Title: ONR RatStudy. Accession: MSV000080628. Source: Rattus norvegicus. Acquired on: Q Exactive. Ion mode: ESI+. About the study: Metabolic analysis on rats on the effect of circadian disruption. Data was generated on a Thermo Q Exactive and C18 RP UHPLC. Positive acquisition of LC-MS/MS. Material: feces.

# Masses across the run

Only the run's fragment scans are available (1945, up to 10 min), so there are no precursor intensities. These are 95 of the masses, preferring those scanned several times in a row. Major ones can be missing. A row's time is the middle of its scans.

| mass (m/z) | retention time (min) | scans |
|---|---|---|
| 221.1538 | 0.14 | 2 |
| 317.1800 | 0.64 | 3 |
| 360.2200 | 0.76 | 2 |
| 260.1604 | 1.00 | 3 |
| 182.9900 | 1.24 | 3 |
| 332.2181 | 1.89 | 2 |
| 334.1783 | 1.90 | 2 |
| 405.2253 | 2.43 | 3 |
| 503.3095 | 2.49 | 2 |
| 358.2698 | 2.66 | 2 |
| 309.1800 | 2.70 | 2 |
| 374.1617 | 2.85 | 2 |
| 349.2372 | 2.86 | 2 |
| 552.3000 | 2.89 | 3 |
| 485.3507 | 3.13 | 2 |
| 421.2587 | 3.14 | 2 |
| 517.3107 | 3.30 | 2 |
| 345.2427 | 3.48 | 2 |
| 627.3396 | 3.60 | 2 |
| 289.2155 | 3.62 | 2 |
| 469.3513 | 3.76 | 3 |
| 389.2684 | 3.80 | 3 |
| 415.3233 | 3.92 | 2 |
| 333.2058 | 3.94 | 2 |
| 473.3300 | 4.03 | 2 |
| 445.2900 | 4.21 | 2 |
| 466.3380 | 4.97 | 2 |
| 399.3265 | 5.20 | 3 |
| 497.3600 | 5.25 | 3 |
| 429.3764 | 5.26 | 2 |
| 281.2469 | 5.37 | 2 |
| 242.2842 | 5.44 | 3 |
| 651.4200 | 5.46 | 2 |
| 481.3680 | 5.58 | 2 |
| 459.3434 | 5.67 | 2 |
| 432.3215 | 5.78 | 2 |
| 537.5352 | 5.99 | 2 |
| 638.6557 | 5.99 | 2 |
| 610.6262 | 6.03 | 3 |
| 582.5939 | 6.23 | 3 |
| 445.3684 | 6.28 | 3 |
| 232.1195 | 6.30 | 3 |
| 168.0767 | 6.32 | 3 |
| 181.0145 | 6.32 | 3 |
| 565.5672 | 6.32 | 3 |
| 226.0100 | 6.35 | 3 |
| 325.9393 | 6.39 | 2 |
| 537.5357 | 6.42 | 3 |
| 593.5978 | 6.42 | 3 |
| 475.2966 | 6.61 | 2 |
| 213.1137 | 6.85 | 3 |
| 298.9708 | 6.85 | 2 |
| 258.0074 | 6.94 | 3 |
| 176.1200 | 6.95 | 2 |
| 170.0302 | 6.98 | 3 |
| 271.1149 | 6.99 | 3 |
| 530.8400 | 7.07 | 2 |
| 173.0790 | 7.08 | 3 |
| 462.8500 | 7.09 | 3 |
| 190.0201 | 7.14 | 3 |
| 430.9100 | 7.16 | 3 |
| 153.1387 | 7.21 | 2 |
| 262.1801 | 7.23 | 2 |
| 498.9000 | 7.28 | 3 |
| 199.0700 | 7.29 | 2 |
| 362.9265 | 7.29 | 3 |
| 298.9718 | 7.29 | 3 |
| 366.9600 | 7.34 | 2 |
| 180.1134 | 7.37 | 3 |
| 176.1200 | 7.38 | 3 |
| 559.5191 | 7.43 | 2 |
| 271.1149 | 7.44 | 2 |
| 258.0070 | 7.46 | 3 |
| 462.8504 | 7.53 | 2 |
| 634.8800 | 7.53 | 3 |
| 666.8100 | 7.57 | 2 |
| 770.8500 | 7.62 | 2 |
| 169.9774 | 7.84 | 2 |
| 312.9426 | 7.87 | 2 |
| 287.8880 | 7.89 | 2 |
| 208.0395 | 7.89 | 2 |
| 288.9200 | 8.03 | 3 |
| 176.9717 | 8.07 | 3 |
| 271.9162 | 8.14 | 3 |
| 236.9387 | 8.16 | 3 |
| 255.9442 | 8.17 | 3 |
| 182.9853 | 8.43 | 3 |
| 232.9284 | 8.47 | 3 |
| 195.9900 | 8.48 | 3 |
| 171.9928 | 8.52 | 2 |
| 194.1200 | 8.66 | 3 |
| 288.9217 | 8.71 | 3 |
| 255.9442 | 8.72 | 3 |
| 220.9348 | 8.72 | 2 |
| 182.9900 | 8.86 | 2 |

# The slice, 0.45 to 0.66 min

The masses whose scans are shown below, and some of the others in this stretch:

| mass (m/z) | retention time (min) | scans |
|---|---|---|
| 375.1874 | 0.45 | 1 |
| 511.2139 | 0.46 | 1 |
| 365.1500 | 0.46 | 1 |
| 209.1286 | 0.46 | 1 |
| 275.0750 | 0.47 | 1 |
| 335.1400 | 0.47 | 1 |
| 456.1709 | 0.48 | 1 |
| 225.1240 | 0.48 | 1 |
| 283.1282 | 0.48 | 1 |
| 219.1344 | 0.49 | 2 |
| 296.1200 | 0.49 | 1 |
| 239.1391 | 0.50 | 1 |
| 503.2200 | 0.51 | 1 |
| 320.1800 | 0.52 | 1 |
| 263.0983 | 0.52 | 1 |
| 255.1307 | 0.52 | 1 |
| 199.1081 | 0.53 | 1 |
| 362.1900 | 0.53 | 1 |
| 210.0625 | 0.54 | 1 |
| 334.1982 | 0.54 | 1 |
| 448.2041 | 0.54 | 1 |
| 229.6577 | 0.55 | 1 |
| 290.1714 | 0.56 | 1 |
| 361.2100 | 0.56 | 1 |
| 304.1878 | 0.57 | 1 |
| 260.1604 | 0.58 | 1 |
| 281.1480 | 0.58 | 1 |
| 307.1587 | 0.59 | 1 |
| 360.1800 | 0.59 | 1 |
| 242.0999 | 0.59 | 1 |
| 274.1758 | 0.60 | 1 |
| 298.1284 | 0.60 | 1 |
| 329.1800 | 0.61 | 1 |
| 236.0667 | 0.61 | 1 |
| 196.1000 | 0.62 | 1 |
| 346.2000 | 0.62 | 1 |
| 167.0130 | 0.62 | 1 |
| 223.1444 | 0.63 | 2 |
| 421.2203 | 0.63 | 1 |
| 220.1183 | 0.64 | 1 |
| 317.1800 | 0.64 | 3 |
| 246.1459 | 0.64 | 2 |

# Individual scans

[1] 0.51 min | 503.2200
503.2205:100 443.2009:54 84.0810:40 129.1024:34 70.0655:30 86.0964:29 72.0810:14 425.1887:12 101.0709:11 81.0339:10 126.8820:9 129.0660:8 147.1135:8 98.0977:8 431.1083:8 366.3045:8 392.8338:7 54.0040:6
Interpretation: Precursor loses C2H4O2 to 443.2009. Fragments with one fitting formula: 101.0709 C4H9N2O+, 86.0964 C5H12N+, 84.0810 C5H10N+, 72.0810 C4H10N+, 70.0655 C4H8N+. Commonly read as 86.0964 (leucine or isoleucine immonium), 84.0810 (lysine or pipecolate immonium), 70.0655 (proline immonium), though other structures fit.

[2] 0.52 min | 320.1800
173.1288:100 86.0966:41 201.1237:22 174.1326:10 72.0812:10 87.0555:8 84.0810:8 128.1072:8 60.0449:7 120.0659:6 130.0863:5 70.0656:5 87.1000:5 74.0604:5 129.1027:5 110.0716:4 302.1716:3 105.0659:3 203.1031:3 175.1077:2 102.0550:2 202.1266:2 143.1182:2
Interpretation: Likely formula C13H25N3O6 ([M+H]+, ion C13H26N3O6+). Likely class: Polypeptides.

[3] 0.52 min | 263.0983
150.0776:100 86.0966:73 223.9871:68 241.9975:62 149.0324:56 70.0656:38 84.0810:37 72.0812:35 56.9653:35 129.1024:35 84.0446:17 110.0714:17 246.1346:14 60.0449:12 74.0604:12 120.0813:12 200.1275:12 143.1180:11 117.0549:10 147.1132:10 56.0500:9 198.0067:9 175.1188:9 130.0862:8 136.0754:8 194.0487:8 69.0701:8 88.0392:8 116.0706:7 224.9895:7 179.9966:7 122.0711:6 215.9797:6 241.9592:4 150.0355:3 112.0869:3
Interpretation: Tentative composition C12H15N4OS+. This scan alone may not settle the call.

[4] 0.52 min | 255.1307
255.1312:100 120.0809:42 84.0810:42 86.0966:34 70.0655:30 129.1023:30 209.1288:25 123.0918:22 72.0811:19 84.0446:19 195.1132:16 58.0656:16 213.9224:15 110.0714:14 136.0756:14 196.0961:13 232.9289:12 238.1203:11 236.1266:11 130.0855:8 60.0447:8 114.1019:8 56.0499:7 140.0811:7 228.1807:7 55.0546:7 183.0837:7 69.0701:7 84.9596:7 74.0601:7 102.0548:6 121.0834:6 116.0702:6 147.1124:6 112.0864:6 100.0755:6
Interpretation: Likely formula C10H20N2O4 ([M+Na]+, ion C10H20N2NaO4+). Likely class: Carboxylic acids and derivatives. This ion alone may not settle the call.

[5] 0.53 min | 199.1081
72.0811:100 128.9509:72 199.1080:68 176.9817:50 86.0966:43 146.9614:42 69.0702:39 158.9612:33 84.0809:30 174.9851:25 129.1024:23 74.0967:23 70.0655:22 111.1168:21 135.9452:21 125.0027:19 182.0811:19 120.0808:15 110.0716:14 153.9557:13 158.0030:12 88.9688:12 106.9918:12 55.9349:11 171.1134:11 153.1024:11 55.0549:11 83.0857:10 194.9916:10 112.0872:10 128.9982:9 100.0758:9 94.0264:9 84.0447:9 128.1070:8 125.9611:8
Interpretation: Composition C9H15N2O3+; not identified further. Likely class: Carboxylic acids and derivatives.

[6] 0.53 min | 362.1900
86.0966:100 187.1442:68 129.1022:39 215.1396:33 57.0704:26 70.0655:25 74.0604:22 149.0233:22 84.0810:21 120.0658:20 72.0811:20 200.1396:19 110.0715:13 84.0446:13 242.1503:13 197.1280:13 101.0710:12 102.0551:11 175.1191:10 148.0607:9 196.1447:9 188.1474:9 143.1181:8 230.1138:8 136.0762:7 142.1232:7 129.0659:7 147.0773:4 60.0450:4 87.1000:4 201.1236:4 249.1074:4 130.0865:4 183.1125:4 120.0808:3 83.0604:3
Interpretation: Likely formula C15H27N3O7 ([M+H]+, ion C15H28N3O7+). Likely class: Polypeptides.
Candidates for C15H27N3O7 [M+H]+, with the chance of each:
Leu-Thr-Glu, CC(C)CC(N)C(=O)NC(C(=O)NC(CCC(=O)O)C(=O)O)C(C)O (0.12)
Ile-Thr-Glu, CCC(C)C(N)C(=O)NC(C(=O)NC(CCC(=O)O)C(=O)O)C(C)O (0.09)
none of these (0.79)

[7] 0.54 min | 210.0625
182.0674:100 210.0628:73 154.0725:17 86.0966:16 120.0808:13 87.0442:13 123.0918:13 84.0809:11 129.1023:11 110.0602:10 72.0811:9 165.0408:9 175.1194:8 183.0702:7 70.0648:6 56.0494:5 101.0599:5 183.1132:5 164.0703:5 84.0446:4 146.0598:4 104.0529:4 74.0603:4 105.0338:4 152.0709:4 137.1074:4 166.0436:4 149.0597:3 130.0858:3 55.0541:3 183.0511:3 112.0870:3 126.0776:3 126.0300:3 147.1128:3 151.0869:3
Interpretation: Precursor loses CO to 182.0674. Likely formula C7H7N5O3 ([M+H]+, ion C7H8N5O3+).
Candidates for C7H7N5O3 [M+H]+, with the chance of each:
2-amino-8-methyl-3,5-dihydropteridine-4,6,7-trione, Cn1c(=O)c(=O)[nH]c2c(=O)[nH]c(N)nc21 (0.18)
2-amino-3-methyl-5,8-dihydropteridine-4,6,7-trione, Cn1c(N)nc2[nH]c(=O)c(=O)[nH]c2c1=O (0.08)
Taylorflavin A, Cn1nc2[nH]c(=O)n(C)c(=O)c2nc1=O (0.03)
none of these (0.71)

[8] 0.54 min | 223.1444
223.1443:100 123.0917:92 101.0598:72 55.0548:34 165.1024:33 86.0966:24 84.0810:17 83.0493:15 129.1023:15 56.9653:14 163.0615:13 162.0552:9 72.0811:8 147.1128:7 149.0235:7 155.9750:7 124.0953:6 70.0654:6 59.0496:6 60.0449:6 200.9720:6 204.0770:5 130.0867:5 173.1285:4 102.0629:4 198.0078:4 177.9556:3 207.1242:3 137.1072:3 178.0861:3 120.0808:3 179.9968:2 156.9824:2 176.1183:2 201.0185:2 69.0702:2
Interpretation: Tentative composition C12H19N2O2+.

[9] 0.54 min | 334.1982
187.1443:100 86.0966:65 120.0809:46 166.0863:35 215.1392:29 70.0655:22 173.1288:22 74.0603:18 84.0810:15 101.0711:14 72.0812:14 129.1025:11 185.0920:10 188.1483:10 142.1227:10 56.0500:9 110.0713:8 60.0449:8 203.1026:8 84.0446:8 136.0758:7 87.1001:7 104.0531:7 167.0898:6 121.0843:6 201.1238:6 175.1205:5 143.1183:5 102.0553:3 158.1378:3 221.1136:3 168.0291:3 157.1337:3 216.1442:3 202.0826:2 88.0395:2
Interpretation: Tentative composition C14H28N3O6+.
Candidates for C14H27N3O6 [M+H]+, with the chance of each:
Thr-Ile-Thr, CCC(C)C(NC(=O)C(N)C(C)O)C(=O)NC(C(=O)O)C(C)O (0.07)
Thr-Leu-Thr, CC(C)CC(NC(=O)C(N)C(C)O)C(=O)NC(C(=O)O)C(C)O (0.04)
none of these (0.89)

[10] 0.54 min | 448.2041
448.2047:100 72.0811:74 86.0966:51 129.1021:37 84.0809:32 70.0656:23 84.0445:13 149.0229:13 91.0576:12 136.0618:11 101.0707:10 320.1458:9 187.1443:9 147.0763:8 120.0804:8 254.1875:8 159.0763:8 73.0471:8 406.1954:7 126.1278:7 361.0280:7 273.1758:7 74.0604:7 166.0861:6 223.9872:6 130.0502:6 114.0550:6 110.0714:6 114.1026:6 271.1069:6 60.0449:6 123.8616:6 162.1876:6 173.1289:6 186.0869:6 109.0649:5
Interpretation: Fragments with one fitting formula: 86.0966 C5H12N+, 84.0809 C5H10N+, 84.0445 C4H6NO+, 72.0811 C4H10N+, 70.0656 C4H8N+. Commonly read as 86.0966 (leucine or isoleucine immonium), 84.0809 (lysine or pipecolate immonium), 84.0445 (glutamate or glutamine fragment), though other structures fit.

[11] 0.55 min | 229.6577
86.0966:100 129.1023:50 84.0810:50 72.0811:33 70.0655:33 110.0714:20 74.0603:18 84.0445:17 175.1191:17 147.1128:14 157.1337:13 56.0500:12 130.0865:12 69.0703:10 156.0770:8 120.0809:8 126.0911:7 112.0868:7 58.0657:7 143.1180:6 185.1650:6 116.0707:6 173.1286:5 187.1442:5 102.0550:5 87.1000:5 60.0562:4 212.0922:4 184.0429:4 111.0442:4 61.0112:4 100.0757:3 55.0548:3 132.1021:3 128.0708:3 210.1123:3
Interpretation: No confident match or formula.

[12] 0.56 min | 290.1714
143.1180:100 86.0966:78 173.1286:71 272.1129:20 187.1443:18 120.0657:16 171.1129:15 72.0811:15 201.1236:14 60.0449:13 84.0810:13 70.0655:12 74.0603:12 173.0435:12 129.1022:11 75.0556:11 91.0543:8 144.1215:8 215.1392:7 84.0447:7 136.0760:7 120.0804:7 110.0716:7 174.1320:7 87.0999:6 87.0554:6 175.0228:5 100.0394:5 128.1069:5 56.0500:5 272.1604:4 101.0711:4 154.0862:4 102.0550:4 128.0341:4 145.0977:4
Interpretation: Likely formula C12H23N3O5 ([M+H]+, ion C12H24N3O5+).
Candidates for C12H23N3O5 [M+H]+, with the chance of each:
Gly-Ile-Thr, CCC(C)C(NC(=O)CN)C(=O)NC(C(=O)O)C(C)O (0.23)
Gly-Leu-Thr, CC(C)CC(NC(=O)CN)C(=O)NC(C(=O)O)C(C)O (0.05)
none of these (0.72)

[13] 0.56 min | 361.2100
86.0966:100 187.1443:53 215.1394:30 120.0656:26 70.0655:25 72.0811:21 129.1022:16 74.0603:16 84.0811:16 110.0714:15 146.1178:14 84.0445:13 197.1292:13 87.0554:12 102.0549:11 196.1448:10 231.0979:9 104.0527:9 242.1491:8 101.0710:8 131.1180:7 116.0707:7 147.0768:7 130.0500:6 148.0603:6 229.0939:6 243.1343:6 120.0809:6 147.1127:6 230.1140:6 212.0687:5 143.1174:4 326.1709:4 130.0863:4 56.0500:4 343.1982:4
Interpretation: [M+H]+ of C15H28N4O6; a weak lead is Leu-Gln-Thr, CC(C)CC(N)C(=O)NC(CCC(N)=O)C(=O)NC(C(=O)O)C(C)O or something close to it.
Candidates for C15H28N4O6 [M+H]+, with the chance of each:
Leu-Gln-Thr, CC(C)CC(N)C(=O)NC(CCC(N)=O)C(=O)NC(C(=O)O)C(C)O (0.33)
Leu-Thr-Gln, CC(C)CC(N)C(=O)NC(C(=O)NC(CCC(N)=O)C(=O)O)C(C)O (0.05)
Ile-Gln-Thr, CCC(C)C(N)C(=O)NC(CCC(N)=O)C(=O)NC(C(=O)O)C(C)O (0.05)
none of these (0.57)

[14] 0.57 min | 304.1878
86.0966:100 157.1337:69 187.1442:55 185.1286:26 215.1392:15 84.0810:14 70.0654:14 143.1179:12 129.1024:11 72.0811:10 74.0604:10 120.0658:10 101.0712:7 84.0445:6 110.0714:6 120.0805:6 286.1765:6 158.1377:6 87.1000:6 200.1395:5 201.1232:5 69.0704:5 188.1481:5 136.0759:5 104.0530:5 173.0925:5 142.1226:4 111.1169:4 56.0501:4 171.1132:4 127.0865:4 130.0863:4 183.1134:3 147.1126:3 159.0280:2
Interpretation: Likely formula C13H25N3O5 ([M+H]+, ion C13H26N3O5+). Likely class: Polypeptides.
Candidates for C13H25N3O5 [M+H]+, with the chance of each:
Ile-Ala-Thr, CCC(C)C(N)C(=O)NC(C)C(=O)NC(C(=O)O)C(C)O (0.24)
Leu-Ala-Thr, CC(C)CC(N)C(=O)NC(C)C(=O)NC(C(=O)O)C(C)O (0.06)
none of these (0.70)

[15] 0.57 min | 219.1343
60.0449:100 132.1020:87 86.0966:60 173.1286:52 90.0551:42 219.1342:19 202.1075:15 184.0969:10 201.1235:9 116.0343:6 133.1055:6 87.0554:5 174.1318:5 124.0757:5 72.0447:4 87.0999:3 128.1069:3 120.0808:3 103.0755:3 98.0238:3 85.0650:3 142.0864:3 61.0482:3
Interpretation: Level 2: Serylleucine | C9H18N2O4 | [M+H]+ | CC(C)CC(NC(=O)C(N)CO)C(=O)O Isomers are not excluded. Belongs to Organic acids and derivatives > Carboxylic acids and derivatives.

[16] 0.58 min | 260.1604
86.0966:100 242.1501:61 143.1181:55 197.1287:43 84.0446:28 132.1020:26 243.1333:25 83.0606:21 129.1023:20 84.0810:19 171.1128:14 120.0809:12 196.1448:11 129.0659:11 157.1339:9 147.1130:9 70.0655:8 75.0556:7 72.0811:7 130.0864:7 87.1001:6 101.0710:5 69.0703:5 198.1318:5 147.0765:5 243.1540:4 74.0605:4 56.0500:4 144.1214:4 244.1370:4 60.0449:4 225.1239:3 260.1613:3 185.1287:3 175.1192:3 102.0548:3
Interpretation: Likely formula C11H21N3O4 ([M+H]+, ion C11H22N3O4+).

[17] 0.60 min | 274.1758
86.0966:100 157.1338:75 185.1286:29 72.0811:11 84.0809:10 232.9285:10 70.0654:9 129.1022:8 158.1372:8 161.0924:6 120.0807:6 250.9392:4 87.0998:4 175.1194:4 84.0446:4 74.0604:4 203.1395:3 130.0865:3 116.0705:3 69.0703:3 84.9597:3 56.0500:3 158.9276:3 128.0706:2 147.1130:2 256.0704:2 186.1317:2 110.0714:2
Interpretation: Likely formula C12H23N3O4 ([M+H]+, ion C12H24N3O4+). Likely class: Polypeptides.
Candidates for C12H23N3O4 [M+H]+, with the chance of each:
Ile-Ala-Ala, CCC(C)C(N)C(=O)NC(C)C(=O)NC(C)C(=O)O (0.15)
Leu-Ala-Ala, CC(C)CC(N)C(=O)NC(C)C(=O)NC(C)C(=O)O (0.11)
none of these (0.74)

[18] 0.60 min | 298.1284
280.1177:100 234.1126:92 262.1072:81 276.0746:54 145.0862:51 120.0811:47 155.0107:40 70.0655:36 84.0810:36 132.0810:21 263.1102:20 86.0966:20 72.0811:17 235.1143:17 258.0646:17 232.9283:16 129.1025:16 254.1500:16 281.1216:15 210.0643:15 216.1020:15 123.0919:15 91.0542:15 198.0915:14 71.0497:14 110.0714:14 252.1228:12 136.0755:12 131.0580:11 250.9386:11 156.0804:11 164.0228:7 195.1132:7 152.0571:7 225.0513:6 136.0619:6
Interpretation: Likely formula C14H19NO6 ([M+H]+, ion C14H20NO6+). Likely class: Carboxylic acids and derivatives.
Candidates for C14H19NO6 [M+H]+, with the chance of each:
O=C(O)C(Cc1ccccc1)NCC(=O)C(O)C(O)CO (0.09)
O=C(O)C(Cc1ccccc1)NCC1(O)OCC(O)C1O (0.06)
none of these (0.85)

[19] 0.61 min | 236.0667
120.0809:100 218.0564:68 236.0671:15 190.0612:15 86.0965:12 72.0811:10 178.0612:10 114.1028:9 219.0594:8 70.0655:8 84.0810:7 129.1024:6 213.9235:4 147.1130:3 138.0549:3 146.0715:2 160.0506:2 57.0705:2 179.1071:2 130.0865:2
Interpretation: Likely formula C10H9N3O4 ([M+H]+, ion C10H10N3O4+).

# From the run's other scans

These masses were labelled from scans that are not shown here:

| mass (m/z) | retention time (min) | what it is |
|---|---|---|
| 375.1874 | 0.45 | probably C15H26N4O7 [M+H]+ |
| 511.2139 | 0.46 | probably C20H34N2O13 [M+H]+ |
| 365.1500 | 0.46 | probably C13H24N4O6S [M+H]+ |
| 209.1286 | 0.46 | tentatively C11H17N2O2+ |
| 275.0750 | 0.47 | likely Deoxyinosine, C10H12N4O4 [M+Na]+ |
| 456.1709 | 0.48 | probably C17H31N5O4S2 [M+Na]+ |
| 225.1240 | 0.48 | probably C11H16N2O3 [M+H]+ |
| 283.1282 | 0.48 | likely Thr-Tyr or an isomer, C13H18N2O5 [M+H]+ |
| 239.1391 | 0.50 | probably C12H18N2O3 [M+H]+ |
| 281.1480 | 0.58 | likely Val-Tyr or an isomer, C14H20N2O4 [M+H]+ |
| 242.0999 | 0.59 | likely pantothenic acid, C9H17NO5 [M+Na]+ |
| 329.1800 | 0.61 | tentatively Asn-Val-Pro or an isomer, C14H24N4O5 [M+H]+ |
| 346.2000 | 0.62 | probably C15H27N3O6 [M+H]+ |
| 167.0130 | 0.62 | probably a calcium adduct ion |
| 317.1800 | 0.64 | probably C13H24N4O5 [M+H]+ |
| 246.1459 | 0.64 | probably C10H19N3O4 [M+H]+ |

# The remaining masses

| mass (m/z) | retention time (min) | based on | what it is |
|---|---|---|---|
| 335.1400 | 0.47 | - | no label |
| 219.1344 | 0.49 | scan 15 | putatively Serylleucine or an isomer, C9H18N2O4 [M+H]+ |
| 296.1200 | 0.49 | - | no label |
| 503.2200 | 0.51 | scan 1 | no label |
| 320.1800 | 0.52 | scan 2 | probably C13H25N3O6 [M+H]+ |
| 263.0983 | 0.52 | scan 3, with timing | tentatively C12H15N4OS+, though it may just be [M+2Na-H]+ of the molecule that gives 219.1344 (putatively Serylleucine or an isomer) |
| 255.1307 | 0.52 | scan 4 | probably C10H20N2O4 [M+Na]+ |
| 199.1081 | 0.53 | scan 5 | C9H15N2O3+ |
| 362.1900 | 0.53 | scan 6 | probably C15H27N3O7 [M+H]+ |
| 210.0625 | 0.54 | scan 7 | probably C7H7N5O3 [M+H]+ |
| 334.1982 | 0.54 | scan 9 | tentatively C14H28N3O6+ |
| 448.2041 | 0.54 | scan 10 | no label |
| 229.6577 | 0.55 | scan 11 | no label |
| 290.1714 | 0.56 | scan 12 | probably C12H23N3O5 [M+H]+ |
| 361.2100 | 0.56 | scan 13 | tentatively Leu-Gln-Thr or an isomer, C15H28N4O6 [M+H]+ |
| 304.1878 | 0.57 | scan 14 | probably C13H25N3O5 [M+H]+ |
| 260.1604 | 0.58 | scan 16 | probably C11H21N3O4 [M+H]+ |
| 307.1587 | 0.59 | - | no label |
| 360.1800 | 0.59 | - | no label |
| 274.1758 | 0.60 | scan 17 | probably C12H23N3O4 [M+H]+ |
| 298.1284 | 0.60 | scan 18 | probably C14H19NO6 [M+H]+ |
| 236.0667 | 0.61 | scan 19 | probably C10H9N3O4 [M+H]+ |
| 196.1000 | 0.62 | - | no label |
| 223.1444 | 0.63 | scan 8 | tentatively C12H19N2O2+ |
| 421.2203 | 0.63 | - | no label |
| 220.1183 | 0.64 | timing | probably [M+H]+ of the molecule that gives 242.0999 (likely pantothenic acid) |

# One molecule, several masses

- At 0.59 min, 2 masses probably come from one molecule, likely pantothenic acid (C9H17NO5): 242.0999 [M+Na]+ and 220.1183 [M+H]+.